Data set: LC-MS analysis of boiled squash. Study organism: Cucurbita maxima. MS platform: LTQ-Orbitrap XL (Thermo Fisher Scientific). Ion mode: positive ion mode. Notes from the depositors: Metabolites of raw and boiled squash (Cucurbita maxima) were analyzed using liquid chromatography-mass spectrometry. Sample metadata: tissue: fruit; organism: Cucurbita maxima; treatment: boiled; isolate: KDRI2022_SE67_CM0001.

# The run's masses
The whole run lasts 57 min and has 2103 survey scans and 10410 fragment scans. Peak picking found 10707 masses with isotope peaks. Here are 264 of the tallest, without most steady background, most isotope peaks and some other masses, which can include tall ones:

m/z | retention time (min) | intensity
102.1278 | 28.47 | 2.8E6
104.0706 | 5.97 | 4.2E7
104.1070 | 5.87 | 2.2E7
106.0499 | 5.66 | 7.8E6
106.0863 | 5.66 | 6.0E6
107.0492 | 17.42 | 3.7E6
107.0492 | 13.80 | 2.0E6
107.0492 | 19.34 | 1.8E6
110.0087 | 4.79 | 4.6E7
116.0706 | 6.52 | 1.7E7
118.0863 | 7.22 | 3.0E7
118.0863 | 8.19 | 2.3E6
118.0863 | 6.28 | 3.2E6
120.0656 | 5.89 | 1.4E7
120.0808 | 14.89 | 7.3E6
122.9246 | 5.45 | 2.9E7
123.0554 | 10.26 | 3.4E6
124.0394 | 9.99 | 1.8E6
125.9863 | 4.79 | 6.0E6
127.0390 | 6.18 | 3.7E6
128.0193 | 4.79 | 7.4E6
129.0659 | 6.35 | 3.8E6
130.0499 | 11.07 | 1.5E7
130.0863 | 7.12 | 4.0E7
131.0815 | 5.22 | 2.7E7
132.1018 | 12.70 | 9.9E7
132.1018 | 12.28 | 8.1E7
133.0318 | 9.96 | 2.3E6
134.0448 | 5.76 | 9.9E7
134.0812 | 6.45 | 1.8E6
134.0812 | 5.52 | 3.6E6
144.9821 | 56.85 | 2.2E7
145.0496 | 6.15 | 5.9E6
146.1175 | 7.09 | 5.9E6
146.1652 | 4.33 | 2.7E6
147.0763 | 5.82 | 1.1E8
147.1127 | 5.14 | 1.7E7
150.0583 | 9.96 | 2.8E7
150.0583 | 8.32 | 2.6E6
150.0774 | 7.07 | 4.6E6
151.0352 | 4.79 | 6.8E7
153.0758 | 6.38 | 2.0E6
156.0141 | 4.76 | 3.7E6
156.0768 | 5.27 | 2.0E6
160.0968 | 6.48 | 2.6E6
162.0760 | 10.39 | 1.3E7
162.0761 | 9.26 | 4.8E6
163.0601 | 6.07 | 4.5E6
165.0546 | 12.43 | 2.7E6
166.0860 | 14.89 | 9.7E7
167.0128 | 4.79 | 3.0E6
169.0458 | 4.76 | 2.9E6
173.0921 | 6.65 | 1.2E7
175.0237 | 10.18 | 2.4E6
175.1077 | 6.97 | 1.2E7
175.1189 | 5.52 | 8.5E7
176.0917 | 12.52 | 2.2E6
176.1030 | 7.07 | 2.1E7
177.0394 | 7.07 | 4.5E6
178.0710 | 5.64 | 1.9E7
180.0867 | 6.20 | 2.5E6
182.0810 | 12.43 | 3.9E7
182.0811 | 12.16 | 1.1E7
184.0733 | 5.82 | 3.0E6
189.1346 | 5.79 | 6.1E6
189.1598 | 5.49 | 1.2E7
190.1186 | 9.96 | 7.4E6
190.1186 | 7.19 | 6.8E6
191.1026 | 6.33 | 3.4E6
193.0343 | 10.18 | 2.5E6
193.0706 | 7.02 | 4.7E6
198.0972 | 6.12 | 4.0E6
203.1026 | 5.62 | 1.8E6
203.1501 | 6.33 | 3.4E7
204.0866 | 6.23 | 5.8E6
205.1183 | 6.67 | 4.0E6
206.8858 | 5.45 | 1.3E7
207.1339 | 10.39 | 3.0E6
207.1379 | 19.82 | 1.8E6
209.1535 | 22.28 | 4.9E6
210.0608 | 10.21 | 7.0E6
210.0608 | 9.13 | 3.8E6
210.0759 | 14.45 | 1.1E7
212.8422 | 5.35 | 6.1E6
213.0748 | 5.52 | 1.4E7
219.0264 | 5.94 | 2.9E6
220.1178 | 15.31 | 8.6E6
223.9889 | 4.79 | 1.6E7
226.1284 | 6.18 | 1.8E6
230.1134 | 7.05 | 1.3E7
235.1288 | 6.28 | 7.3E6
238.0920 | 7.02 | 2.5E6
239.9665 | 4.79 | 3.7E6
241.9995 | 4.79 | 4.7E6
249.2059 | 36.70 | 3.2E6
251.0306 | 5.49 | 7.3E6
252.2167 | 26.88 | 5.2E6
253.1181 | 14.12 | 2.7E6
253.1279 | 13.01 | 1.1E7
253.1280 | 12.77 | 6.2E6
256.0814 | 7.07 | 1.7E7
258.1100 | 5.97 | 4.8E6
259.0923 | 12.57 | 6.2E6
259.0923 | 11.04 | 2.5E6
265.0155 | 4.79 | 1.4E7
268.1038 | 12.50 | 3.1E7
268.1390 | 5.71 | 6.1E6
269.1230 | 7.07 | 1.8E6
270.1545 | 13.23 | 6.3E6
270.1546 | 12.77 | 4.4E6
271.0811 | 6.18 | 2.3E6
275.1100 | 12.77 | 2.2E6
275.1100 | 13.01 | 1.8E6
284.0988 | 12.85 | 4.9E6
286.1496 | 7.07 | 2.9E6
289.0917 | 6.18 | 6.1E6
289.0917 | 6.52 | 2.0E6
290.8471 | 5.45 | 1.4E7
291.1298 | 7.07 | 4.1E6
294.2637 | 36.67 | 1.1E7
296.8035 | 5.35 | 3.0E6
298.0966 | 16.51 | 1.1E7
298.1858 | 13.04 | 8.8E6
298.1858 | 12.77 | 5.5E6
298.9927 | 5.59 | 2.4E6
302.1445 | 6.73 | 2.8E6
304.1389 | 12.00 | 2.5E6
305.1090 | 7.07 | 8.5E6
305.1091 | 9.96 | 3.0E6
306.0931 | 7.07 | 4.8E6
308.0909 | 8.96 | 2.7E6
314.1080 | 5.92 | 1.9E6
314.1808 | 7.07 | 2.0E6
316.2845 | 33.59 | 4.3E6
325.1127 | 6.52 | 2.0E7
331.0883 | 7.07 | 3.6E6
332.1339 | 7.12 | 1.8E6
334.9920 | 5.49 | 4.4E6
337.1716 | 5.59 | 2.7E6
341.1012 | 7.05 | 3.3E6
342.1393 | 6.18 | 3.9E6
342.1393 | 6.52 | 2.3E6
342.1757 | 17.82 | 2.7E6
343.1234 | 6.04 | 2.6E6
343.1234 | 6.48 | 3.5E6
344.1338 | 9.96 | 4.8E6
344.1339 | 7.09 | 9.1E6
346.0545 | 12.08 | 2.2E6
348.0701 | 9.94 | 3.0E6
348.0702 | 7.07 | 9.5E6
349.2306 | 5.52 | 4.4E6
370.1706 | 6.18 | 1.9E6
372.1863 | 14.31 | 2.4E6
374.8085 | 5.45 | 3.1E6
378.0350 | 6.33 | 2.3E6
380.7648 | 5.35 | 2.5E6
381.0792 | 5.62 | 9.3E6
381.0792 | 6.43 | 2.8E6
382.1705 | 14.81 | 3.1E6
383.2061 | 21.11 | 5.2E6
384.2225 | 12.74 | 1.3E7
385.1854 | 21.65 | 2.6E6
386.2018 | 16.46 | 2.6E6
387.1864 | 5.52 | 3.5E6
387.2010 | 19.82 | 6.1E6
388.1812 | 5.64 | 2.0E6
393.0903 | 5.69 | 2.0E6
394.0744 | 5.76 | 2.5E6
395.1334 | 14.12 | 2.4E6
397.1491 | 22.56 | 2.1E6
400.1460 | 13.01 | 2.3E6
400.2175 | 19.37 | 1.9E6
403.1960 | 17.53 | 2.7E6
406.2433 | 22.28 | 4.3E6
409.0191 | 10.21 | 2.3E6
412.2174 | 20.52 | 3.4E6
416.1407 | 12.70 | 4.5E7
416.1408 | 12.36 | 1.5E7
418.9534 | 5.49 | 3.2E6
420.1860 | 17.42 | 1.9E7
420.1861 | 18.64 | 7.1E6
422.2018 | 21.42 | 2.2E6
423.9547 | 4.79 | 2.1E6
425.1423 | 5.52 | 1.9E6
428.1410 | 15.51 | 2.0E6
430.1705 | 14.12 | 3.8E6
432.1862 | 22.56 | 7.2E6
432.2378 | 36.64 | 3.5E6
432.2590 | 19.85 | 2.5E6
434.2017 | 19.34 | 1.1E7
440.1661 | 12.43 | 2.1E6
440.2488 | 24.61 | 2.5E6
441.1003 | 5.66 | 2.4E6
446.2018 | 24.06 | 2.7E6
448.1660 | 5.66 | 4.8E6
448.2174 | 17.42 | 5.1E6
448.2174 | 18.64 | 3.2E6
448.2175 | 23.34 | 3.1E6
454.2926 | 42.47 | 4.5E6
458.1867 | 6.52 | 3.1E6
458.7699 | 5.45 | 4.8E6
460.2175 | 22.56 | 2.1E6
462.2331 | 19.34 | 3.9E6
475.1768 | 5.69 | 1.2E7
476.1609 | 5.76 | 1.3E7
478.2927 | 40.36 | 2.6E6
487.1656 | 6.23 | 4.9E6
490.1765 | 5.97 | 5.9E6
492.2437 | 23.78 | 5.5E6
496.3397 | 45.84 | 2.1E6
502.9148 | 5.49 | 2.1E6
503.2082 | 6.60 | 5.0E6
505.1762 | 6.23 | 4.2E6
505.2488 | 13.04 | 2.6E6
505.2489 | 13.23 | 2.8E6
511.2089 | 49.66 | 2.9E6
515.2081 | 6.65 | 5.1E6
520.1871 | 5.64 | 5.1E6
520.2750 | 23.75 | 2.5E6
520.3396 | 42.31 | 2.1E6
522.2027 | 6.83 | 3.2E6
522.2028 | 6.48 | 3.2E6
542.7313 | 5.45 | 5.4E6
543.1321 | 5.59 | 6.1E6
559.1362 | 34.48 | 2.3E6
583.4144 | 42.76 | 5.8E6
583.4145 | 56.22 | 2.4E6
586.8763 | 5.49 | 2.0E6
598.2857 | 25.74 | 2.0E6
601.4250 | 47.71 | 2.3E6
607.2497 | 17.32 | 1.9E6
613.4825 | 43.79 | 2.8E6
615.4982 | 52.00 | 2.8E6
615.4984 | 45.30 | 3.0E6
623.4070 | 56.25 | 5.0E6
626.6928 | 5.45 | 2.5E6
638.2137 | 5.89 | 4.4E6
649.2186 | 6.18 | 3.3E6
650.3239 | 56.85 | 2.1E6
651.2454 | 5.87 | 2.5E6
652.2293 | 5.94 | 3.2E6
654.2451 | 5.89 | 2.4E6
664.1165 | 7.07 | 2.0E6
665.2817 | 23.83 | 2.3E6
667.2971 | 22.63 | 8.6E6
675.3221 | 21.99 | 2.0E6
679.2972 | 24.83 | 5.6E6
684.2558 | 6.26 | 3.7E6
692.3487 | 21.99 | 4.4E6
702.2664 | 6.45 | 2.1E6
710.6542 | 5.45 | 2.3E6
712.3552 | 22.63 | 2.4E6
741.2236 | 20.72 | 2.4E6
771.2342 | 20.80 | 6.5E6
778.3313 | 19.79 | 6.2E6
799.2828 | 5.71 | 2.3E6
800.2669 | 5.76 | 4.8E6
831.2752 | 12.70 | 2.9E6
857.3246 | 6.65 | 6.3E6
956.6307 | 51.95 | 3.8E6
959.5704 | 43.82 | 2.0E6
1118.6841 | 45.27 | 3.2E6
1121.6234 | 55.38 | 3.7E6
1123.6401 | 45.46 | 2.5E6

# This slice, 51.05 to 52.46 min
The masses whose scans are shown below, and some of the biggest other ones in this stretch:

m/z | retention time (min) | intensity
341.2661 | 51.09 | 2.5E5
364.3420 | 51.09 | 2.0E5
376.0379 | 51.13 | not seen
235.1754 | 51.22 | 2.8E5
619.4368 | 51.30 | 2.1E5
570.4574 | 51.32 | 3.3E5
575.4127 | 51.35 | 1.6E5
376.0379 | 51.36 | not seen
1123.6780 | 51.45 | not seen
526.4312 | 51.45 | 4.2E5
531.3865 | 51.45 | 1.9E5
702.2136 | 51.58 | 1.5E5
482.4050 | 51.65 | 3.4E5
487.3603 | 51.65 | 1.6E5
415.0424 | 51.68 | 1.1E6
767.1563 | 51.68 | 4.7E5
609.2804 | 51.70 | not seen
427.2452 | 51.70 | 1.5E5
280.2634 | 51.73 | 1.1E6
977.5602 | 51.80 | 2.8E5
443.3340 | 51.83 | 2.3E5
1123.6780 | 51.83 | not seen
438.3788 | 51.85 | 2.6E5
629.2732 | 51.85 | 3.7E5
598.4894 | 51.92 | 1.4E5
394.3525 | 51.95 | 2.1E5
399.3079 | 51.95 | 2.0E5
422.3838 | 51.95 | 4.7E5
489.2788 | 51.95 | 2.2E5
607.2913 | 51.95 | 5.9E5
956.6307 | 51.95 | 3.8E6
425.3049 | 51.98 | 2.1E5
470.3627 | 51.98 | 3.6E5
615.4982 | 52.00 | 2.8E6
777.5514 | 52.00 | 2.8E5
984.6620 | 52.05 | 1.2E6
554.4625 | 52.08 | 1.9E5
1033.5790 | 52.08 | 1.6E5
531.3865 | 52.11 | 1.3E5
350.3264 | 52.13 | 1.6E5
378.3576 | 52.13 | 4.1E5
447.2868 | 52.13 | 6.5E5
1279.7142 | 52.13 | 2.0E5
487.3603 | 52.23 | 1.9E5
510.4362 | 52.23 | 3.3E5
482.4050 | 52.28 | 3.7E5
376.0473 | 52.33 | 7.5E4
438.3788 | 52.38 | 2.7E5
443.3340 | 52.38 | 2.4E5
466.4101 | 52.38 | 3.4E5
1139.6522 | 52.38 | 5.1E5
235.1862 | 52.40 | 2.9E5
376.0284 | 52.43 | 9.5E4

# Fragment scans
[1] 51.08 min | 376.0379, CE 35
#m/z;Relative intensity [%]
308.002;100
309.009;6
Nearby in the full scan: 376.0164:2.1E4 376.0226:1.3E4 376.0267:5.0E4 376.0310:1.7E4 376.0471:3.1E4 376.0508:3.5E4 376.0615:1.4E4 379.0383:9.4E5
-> [M+H]+ of C15H16Cl3N3O2; best candidate, uncertain: Prochloraz, CCCN(CCOc1c(Cl)cc(Cl)cc1Cl)C(=O)n1ccnc1.
Peak assignments:
- 308.002 C12H13Cl3NO2+
Structure candidates for C15H16Cl3N3O2 [M+H]+, most likely first:
- Prochloraz, CCCN(CCOc1c(Cl)cc(Cl)cc1Cl)C(=O)n1ccnc1 60%
- none of these 40%

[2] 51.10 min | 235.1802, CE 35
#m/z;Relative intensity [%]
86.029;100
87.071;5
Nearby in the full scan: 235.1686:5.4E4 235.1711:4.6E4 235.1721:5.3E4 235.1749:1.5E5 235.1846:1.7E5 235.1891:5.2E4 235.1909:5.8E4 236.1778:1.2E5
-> Ion formula probably C14H23N2O+. Some main peaks are unassigned, so the spectrum may be mixed.

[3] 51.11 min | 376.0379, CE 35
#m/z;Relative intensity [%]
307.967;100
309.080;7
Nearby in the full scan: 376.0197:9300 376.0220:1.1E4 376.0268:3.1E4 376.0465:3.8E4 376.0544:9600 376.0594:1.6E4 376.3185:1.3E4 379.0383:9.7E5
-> [M+H]+ of C15H16Cl3N3O2; best candidate, uncertain: Prochloraz, CCCN(CCOc1c(Cl)cc(Cl)cc1Cl)C(=O)n1ccnc1. Class: Phenol ethers. A better scan would help confirm this.
Structure candidates for C15H16Cl3N3O2 [M+H]+, most likely first:
- Prochloraz, CCCN(CCOc1c(Cl)cc(Cl)cc1Cl)C(=O)n1ccnc1 69%
- none of these 31%

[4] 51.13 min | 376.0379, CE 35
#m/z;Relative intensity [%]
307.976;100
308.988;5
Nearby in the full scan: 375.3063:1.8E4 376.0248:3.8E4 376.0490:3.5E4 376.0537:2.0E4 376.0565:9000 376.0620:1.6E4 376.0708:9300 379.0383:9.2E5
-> [M+H]+ of C15H16Cl3N3O2; best candidate, uncertain: Prochloraz, CCCN(CCOc1c(Cl)cc(Cl)cc1Cl)C(=O)n1ccnc1. Class: Phenol ethers. A better scan would help confirm this.
Peak assignments:
- 307.976 C10H9Cl3N3O2+
Structure candidates for C15H16Cl3N3O2 [M+H]+, most likely first:
- Prochloraz, CCCN(CCOc1c(Cl)cc(Cl)cc1Cl)C(=O)n1ccnc1 69%
- none of these 31%

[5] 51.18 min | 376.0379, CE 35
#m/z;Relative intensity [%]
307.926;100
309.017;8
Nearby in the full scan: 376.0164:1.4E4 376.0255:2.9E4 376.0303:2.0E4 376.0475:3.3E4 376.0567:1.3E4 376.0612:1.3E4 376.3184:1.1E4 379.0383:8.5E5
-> Ion formula probably C15H17Cl3N3O2+. Some main peaks are unassigned, so the spectrum may be mixed.

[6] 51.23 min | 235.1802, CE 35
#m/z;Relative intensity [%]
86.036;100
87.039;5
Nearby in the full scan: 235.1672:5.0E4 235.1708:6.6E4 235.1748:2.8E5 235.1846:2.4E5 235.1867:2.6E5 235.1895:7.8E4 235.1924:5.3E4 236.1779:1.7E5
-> Ion formula probably C14H23N2O+. Some main peaks are unassigned, so the spectrum may be mixed.

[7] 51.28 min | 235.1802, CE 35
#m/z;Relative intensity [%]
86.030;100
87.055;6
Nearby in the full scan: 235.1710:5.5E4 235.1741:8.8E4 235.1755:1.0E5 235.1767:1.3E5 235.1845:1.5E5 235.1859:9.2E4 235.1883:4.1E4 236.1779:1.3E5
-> Ion formula probably C14H23N2O+. Some main peaks are unassigned, so the spectrum may be mixed.

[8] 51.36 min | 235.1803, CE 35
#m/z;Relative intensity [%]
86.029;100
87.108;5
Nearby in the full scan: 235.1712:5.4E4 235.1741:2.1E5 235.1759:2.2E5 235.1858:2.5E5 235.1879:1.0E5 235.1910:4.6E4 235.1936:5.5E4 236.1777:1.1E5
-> Ion formula probably C14H23N2O+. Some main peaks are unassigned, so the spectrum may be mixed.

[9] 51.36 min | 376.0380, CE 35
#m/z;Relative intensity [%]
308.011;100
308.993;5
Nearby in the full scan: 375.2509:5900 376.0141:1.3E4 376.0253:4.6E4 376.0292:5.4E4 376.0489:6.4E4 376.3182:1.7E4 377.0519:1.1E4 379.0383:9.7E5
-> [M+H]+ of C15H16Cl3N3O2; best candidate, uncertain: Prochloraz, CCCN(CCOc1c(Cl)cc(Cl)cc1Cl)C(=O)n1ccnc1. A better scan would help confirm this.
Peak assignments:
- 308.993 C11H12Cl3N2O2+
- 308.011 C11H13Cl3N3O+
Structure candidates for C15H16Cl3N3O2 [M+H]+, most likely first:
- Prochloraz, CCCN(CCOc1c(Cl)cc(Cl)cc1Cl)C(=O)n1ccnc1 69%
- none of these 31%

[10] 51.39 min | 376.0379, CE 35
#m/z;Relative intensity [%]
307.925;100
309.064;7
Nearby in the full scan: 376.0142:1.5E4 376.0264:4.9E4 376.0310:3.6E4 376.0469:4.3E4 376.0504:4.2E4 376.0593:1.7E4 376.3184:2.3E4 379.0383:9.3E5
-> Ion formula probably C15H17Cl3N3O2+. A better scan would help confirm this. Some main peaks are unassigned, so the spectrum may be mixed.

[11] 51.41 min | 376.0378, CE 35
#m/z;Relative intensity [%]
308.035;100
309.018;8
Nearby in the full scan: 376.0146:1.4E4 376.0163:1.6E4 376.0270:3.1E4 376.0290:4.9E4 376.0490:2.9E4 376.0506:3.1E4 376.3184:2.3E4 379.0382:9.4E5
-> [M+H]+ of C15H16Cl3N3O2; best candidate, uncertain: Prochloraz, CCCN(CCOc1c(Cl)cc(Cl)cc1Cl)C(=O)n1ccnc1. A better scan would help confirm this.
Structure candidates for C15H16Cl3N3O2 [M+H]+, most likely first:
- Prochloraz, CCCN(CCOc1c(Cl)cc(Cl)cc1Cl)C(=O)n1ccnc1 69%
- none of these 31%

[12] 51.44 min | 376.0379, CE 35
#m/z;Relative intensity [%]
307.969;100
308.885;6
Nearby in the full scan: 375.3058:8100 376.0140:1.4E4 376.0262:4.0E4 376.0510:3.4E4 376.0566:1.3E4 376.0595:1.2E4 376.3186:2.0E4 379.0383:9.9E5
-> [M+H]+ of C15H16Cl3N3O2; a weak lead is Prochloraz, CCCN(CCOc1c(Cl)cc(Cl)cc1Cl)C(=O)n1ccnc1 or something close to it.
Structure candidates for C15H16Cl3N3O2 [M+H]+, most likely first:
- Prochloraz, CCCN(CCOc1c(Cl)cc(Cl)cc1Cl)C(=O)n1ccnc1 45%
- none of these 55%

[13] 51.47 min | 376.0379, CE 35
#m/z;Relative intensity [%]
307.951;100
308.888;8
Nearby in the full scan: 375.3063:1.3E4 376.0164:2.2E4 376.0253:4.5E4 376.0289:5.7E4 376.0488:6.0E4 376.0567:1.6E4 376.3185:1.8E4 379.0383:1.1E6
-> Ion formula probably C15H17Cl3N3O2+. A better scan would help confirm this. Some main peaks are unassigned, so the spectrum may be mixed.

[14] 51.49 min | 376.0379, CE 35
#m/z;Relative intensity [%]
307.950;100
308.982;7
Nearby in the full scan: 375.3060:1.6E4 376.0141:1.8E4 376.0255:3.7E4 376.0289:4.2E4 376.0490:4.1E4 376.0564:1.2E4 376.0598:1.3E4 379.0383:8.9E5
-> Ion formula probably C15H17Cl3N3O2+. A better scan would help confirm this. Some main peaks are unassigned, so the spectrum may be mixed.

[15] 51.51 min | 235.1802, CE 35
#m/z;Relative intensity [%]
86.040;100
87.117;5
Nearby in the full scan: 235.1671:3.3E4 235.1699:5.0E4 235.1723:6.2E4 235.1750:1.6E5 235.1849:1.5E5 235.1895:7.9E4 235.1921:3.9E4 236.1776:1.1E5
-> Ion formula probably C14H23N2O+. Some main peaks are unassigned, so the spectrum may be mixed.

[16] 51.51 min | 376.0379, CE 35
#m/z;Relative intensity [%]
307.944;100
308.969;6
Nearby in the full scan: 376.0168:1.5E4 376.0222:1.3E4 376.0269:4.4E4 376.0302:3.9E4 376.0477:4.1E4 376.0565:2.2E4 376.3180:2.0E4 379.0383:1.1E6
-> Ion formula probably C15H17Cl3N3O2+. A better scan would help confirm this. Some main peaks are unassigned, so the spectrum may be mixed.

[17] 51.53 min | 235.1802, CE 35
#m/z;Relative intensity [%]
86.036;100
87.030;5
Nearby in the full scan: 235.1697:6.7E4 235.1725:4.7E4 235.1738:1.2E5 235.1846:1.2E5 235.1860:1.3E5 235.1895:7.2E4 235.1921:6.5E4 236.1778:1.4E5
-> Ion formula probably C14H23N2O+. Some main peaks are unassigned, so the spectrum may be mixed.

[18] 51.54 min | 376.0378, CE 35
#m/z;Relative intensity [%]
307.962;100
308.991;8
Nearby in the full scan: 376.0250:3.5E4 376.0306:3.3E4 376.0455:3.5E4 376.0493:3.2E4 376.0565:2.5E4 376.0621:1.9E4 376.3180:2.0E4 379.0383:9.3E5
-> Ion formula probably C15H17Cl3N3O2+. A better scan would help confirm this. Some main peaks are unassigned, so the spectrum may be mixed.

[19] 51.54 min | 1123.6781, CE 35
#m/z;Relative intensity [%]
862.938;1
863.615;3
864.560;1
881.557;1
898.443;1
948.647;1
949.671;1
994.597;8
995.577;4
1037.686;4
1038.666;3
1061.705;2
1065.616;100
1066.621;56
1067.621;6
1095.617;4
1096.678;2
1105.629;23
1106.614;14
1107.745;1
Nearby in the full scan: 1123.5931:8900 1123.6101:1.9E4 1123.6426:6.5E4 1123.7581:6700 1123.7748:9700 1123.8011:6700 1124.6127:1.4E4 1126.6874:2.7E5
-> C60H92N8NaO11+; most likely C60H92N8O11 as [M+Na]+. No structure assigned. A better scan would help confirm this.
Peak assignments:
- 1066.621 C57H85N7NaO11+
Structure candidates for C60H92N8O11 [M+Na]+, most likely first:
- Aureobasidin A, CCC(C)C1NC(=O)C2CCCN2C(=O)C(Cc2ccccc2)N(C)C(=O)C(Cc2ccccc2)NC(=O)C(C(C)C)N(C)C(=O)C(C(C)CC)OC(=O)C(C(C)(C)O)N(C)C(=O)C(CC(C)C)NC(=O)C(C(C)C)N(C)C1=O 29%
- none of these 71%

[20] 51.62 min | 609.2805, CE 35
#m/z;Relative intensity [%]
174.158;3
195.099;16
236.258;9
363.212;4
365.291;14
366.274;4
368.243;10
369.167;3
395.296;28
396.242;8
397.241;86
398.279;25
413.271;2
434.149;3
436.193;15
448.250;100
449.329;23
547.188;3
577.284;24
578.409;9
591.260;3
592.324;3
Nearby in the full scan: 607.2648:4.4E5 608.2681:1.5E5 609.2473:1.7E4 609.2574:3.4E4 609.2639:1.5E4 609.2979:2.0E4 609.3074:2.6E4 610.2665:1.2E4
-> Ion formula probably C33H41N2O9+. A better scan would help confirm this.

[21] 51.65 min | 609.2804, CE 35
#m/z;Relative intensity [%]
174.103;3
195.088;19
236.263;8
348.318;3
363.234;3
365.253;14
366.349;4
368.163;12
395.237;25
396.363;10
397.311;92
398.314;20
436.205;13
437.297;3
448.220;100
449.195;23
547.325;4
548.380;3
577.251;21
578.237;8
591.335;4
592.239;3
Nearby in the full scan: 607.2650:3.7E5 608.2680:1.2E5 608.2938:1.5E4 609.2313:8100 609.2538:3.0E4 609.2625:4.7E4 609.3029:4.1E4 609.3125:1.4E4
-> [M+H]+ of C33H40N2O9; best candidate, uncertain: Reserpine, COC(=O)C1C2CC3c4[nH]c5cc(OC)ccc5c4CCN3CC2CC(OC(=O)c2cc(OC)c(OC)c(OC)c2)C1OC. A better scan would help confirm this.
Peak assignments:
- 578.237 C32H36NO9+
- 577.251 C32H37N2O8+
- 368.163 C25H22NO2+
- 195.088 C7H15O6+
Structure candidates for C33H40N2O9 [M+H]+, most likely first:
- Reserpine, COC(=O)C1C2CC3c4[nH]c5cc(OC)ccc5c4CCN3CC2CC(OC(=O)c2cc(OC)c(OC)c(OC)c2)C1OC 51%
- Methoserpidine, COC(=O)C1C2CC3c4[nH]c5ccc(OC)cc5c4CCN3CC2CC(OC(=O)c2cc(OC)c(OC)c(OC)c2)C1OC 11%
- none of these 38%

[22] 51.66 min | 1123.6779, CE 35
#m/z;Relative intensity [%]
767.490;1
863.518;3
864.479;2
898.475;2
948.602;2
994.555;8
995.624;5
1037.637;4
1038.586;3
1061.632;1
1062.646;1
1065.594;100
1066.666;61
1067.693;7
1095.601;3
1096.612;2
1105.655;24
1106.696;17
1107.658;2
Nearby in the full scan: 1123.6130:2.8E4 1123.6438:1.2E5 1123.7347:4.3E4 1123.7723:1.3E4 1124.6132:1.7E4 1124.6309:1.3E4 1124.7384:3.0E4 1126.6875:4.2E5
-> C60H92N8NaO11+; most likely C60H92N8O11 as [M+Na]+. No structure assigned. A better scan would help confirm this.
Peak assignments:
- 1065.594 C56H82N8NaO11+
Structure candidates for C60H92N8O11 [M+Na]+, most likely first:
- Aureobasidin A, CCC(C)C1NC(=O)C2CCCN2C(=O)C(Cc2ccccc2)N(C)C(=O)C(Cc2ccccc2)NC(=O)C(C(C)C)N(C)C(=O)C(C(C)CC)OC(=O)C(C(C)(C)O)N(C)C(=O)C(CC(C)C)NC(=O)C(C(C)C)N(C)C1=O 29%
- none of these 71%

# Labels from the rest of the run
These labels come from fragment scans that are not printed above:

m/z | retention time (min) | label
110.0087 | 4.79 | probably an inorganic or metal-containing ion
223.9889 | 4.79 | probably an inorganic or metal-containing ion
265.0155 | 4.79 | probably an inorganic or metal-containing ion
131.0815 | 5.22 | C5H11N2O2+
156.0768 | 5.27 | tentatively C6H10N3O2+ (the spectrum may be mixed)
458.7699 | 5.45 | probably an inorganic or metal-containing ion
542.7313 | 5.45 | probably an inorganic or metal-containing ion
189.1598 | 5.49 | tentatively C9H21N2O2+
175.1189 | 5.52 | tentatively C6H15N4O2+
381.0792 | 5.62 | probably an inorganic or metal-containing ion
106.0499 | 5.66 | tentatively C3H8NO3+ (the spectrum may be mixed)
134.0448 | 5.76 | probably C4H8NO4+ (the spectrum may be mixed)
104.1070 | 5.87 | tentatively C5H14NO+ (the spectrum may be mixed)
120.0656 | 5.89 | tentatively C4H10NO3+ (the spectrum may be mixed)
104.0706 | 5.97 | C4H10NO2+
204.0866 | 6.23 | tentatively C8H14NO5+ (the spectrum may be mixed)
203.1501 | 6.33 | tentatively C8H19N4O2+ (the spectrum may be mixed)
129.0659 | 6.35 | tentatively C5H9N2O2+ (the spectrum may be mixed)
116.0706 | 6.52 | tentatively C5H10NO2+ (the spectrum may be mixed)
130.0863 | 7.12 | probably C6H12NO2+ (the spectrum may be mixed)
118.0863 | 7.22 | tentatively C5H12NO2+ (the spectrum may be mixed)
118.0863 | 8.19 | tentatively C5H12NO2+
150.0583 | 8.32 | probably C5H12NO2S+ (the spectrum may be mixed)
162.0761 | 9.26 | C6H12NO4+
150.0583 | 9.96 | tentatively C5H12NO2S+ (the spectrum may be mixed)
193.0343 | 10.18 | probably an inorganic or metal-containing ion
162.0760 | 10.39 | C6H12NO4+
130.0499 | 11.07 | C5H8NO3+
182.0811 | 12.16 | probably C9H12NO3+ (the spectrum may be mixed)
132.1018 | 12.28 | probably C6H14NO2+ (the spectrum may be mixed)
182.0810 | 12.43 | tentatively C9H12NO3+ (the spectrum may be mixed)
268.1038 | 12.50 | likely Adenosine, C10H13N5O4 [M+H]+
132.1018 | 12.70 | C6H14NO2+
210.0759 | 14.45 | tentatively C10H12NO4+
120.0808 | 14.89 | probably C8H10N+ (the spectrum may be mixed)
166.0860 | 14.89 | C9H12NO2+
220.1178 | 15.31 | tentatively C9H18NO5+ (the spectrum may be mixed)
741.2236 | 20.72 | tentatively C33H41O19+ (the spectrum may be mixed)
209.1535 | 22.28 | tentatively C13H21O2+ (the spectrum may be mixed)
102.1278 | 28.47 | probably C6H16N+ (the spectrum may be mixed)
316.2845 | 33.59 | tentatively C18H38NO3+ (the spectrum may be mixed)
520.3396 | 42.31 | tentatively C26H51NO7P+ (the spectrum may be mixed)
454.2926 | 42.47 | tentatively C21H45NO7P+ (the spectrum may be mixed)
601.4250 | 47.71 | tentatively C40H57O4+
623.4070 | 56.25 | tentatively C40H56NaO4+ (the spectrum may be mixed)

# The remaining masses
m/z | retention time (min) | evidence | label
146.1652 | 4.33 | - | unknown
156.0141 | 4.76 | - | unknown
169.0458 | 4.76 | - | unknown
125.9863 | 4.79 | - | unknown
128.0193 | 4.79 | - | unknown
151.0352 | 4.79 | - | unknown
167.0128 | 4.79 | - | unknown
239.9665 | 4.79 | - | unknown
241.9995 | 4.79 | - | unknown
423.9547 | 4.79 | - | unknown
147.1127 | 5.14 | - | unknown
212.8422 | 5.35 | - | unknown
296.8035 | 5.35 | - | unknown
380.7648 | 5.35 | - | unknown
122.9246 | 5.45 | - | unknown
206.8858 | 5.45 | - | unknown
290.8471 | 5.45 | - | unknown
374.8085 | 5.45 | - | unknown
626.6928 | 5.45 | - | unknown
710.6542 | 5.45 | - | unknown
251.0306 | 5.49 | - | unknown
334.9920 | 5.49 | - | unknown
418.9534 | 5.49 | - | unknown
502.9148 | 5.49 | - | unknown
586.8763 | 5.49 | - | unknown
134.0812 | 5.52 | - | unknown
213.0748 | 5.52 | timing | probably [M+K]+ of the molecule that gives 175.1189 (tentatively C6H14N4O2)
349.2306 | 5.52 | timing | probably [2M+H]+ of the molecule that gives 175.1189 (tentatively C6H14N4O2)
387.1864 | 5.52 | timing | probably [2M+K]+ of the molecule that gives 175.1189 (tentatively C6H14N4O2)
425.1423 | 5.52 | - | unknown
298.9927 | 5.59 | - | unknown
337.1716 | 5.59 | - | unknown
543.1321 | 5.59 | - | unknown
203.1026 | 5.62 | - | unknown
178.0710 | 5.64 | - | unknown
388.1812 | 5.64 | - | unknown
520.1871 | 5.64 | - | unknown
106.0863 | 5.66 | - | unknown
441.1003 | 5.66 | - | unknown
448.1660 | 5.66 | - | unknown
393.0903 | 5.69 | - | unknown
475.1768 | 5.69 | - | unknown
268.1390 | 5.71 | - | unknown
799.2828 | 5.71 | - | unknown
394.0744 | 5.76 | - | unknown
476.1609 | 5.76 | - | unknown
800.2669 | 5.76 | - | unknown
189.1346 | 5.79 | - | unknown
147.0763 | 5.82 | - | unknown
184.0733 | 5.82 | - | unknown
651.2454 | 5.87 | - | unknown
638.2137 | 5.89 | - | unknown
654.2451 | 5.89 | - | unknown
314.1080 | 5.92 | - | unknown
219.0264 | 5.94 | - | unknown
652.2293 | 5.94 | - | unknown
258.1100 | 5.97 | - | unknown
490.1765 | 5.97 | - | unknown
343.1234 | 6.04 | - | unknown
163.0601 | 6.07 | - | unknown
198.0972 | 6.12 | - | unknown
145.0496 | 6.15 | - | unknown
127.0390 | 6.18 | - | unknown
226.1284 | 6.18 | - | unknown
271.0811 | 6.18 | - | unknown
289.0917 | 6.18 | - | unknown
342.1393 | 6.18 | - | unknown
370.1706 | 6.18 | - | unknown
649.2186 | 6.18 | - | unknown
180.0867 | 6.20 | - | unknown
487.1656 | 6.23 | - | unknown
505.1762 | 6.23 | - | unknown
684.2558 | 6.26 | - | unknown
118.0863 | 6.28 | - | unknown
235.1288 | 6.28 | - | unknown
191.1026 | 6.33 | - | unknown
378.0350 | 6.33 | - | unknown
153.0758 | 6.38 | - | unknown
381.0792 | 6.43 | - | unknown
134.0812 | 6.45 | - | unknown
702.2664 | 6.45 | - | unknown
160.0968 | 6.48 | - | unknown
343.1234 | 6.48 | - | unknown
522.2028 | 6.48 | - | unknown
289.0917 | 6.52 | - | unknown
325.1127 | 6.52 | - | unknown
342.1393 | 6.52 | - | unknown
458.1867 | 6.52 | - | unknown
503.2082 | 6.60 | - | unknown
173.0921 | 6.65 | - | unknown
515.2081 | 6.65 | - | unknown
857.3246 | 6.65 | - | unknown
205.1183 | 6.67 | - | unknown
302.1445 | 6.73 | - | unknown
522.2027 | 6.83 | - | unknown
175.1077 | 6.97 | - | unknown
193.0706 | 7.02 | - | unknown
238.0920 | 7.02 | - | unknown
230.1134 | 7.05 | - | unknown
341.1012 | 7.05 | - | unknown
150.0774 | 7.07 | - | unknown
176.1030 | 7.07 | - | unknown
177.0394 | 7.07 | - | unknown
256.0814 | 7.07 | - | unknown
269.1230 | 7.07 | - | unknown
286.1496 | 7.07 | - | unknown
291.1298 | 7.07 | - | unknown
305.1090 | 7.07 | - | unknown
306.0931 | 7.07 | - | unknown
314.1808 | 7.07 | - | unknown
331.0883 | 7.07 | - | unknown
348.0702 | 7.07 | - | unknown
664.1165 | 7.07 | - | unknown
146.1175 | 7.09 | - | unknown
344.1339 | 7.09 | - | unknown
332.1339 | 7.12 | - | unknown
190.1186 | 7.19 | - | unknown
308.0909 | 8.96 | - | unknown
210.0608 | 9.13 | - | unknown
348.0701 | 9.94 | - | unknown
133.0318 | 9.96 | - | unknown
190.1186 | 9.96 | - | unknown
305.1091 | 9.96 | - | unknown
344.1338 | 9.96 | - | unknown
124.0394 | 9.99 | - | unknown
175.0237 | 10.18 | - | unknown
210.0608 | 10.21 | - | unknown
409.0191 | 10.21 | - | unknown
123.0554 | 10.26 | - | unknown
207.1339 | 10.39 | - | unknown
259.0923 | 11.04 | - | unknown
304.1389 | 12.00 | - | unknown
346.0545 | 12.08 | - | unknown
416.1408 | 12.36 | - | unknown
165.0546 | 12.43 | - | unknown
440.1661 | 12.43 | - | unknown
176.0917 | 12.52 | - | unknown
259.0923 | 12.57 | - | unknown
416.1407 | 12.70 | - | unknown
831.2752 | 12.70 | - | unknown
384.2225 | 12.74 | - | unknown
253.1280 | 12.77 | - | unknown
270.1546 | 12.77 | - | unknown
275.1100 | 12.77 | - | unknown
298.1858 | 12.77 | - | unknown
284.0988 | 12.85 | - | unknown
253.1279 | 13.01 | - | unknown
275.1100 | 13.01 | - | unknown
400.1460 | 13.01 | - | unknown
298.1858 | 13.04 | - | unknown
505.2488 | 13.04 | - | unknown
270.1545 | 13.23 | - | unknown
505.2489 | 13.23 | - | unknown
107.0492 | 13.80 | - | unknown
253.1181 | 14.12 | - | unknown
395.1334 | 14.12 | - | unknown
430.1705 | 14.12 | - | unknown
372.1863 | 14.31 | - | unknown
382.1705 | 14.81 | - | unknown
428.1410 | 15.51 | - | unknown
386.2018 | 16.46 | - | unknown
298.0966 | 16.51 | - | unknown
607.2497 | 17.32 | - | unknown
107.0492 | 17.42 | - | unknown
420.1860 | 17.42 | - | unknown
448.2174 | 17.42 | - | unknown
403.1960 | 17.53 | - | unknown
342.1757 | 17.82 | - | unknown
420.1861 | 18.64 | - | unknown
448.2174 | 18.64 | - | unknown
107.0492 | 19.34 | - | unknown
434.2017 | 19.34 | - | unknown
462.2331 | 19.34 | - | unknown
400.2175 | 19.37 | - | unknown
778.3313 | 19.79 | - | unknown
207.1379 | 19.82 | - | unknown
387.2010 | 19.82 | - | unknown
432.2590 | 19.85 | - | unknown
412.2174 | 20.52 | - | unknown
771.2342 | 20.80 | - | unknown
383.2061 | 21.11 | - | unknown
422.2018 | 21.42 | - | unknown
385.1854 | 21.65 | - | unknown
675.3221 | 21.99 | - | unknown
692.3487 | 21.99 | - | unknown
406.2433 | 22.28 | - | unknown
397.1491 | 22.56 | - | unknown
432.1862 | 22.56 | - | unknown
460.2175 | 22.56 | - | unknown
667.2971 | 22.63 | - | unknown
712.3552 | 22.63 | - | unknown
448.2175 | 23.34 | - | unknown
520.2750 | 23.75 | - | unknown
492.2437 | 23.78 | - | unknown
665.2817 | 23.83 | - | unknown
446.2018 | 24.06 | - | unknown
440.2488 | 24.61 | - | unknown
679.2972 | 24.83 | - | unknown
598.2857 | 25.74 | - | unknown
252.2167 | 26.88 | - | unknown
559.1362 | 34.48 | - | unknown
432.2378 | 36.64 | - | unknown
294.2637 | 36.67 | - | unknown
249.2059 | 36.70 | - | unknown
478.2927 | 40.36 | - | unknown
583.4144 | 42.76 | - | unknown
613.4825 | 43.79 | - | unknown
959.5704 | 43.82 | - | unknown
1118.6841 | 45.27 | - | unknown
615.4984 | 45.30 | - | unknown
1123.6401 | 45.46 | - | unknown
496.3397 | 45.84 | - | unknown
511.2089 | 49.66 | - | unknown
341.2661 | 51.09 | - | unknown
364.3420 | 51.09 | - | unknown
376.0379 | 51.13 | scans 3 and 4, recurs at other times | tentatively Prochloraz, C15H16Cl3N3O2 [M+H]+ (not in the survey scan, so doubtful) (perhaps background, or a peak's tail)
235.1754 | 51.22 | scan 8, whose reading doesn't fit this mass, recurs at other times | unknown (perhaps background, or a peak's tail)
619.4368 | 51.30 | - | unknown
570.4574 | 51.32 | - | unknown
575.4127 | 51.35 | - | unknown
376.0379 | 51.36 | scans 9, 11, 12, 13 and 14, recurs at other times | tentatively Prochloraz, C15H16Cl3N3O2 [M+H]+ (not in the survey scan, so doubtful) (perhaps background, or a peak's tail)
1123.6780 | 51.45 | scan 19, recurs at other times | probably C60H92N8O11 [M+Na]+ (not in the survey scan, so doubtful) (perhaps background, or a peak's tail)
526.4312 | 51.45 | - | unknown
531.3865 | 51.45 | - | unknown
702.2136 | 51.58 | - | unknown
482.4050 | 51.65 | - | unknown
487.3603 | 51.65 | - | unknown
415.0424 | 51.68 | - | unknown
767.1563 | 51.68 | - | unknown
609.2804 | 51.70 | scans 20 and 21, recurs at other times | tentatively Reserpine, C33H40N2O9 [M+H]+, often an added standard (not in the survey scan, so doubtful) (perhaps background, or a peak's tail)
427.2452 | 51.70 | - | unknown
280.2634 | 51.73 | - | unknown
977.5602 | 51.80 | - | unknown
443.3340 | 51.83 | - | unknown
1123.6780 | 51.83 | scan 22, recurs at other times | probably C60H92N8O11 [M+Na]+ (not in the survey scan, so doubtful) (perhaps background, or a peak's tail)
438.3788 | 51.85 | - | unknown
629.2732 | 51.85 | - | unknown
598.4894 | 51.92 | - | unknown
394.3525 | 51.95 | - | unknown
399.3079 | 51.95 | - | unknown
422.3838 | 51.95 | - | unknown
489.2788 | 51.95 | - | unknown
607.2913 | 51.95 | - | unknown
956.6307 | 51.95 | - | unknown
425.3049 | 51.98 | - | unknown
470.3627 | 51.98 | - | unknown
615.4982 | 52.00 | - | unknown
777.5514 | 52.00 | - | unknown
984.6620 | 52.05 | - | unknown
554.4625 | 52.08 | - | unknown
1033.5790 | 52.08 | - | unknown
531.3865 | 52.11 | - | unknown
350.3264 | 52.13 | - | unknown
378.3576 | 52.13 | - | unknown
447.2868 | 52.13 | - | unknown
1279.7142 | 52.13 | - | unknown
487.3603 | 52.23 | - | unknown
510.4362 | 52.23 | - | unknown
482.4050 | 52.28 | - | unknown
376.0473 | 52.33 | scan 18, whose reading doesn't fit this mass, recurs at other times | unknown (perhaps background, or a peak's tail)
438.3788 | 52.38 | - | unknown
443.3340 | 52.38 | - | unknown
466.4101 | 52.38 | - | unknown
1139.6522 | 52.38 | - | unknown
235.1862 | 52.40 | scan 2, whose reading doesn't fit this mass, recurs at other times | unknown (perhaps background, or a peak's tail)
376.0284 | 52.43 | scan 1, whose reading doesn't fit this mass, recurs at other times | unknown (perhaps background, or a peak's tail)
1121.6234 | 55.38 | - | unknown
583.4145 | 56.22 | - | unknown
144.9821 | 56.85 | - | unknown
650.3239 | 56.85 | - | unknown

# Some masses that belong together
- At 5.52 min, 4 masses probably come from one molecule, C6H14N4O2: 175.1189 [M+H]+, 213.0748 [M+K]+, 349.2306 [2M+H]+ and 387.1864 [2M+K]+.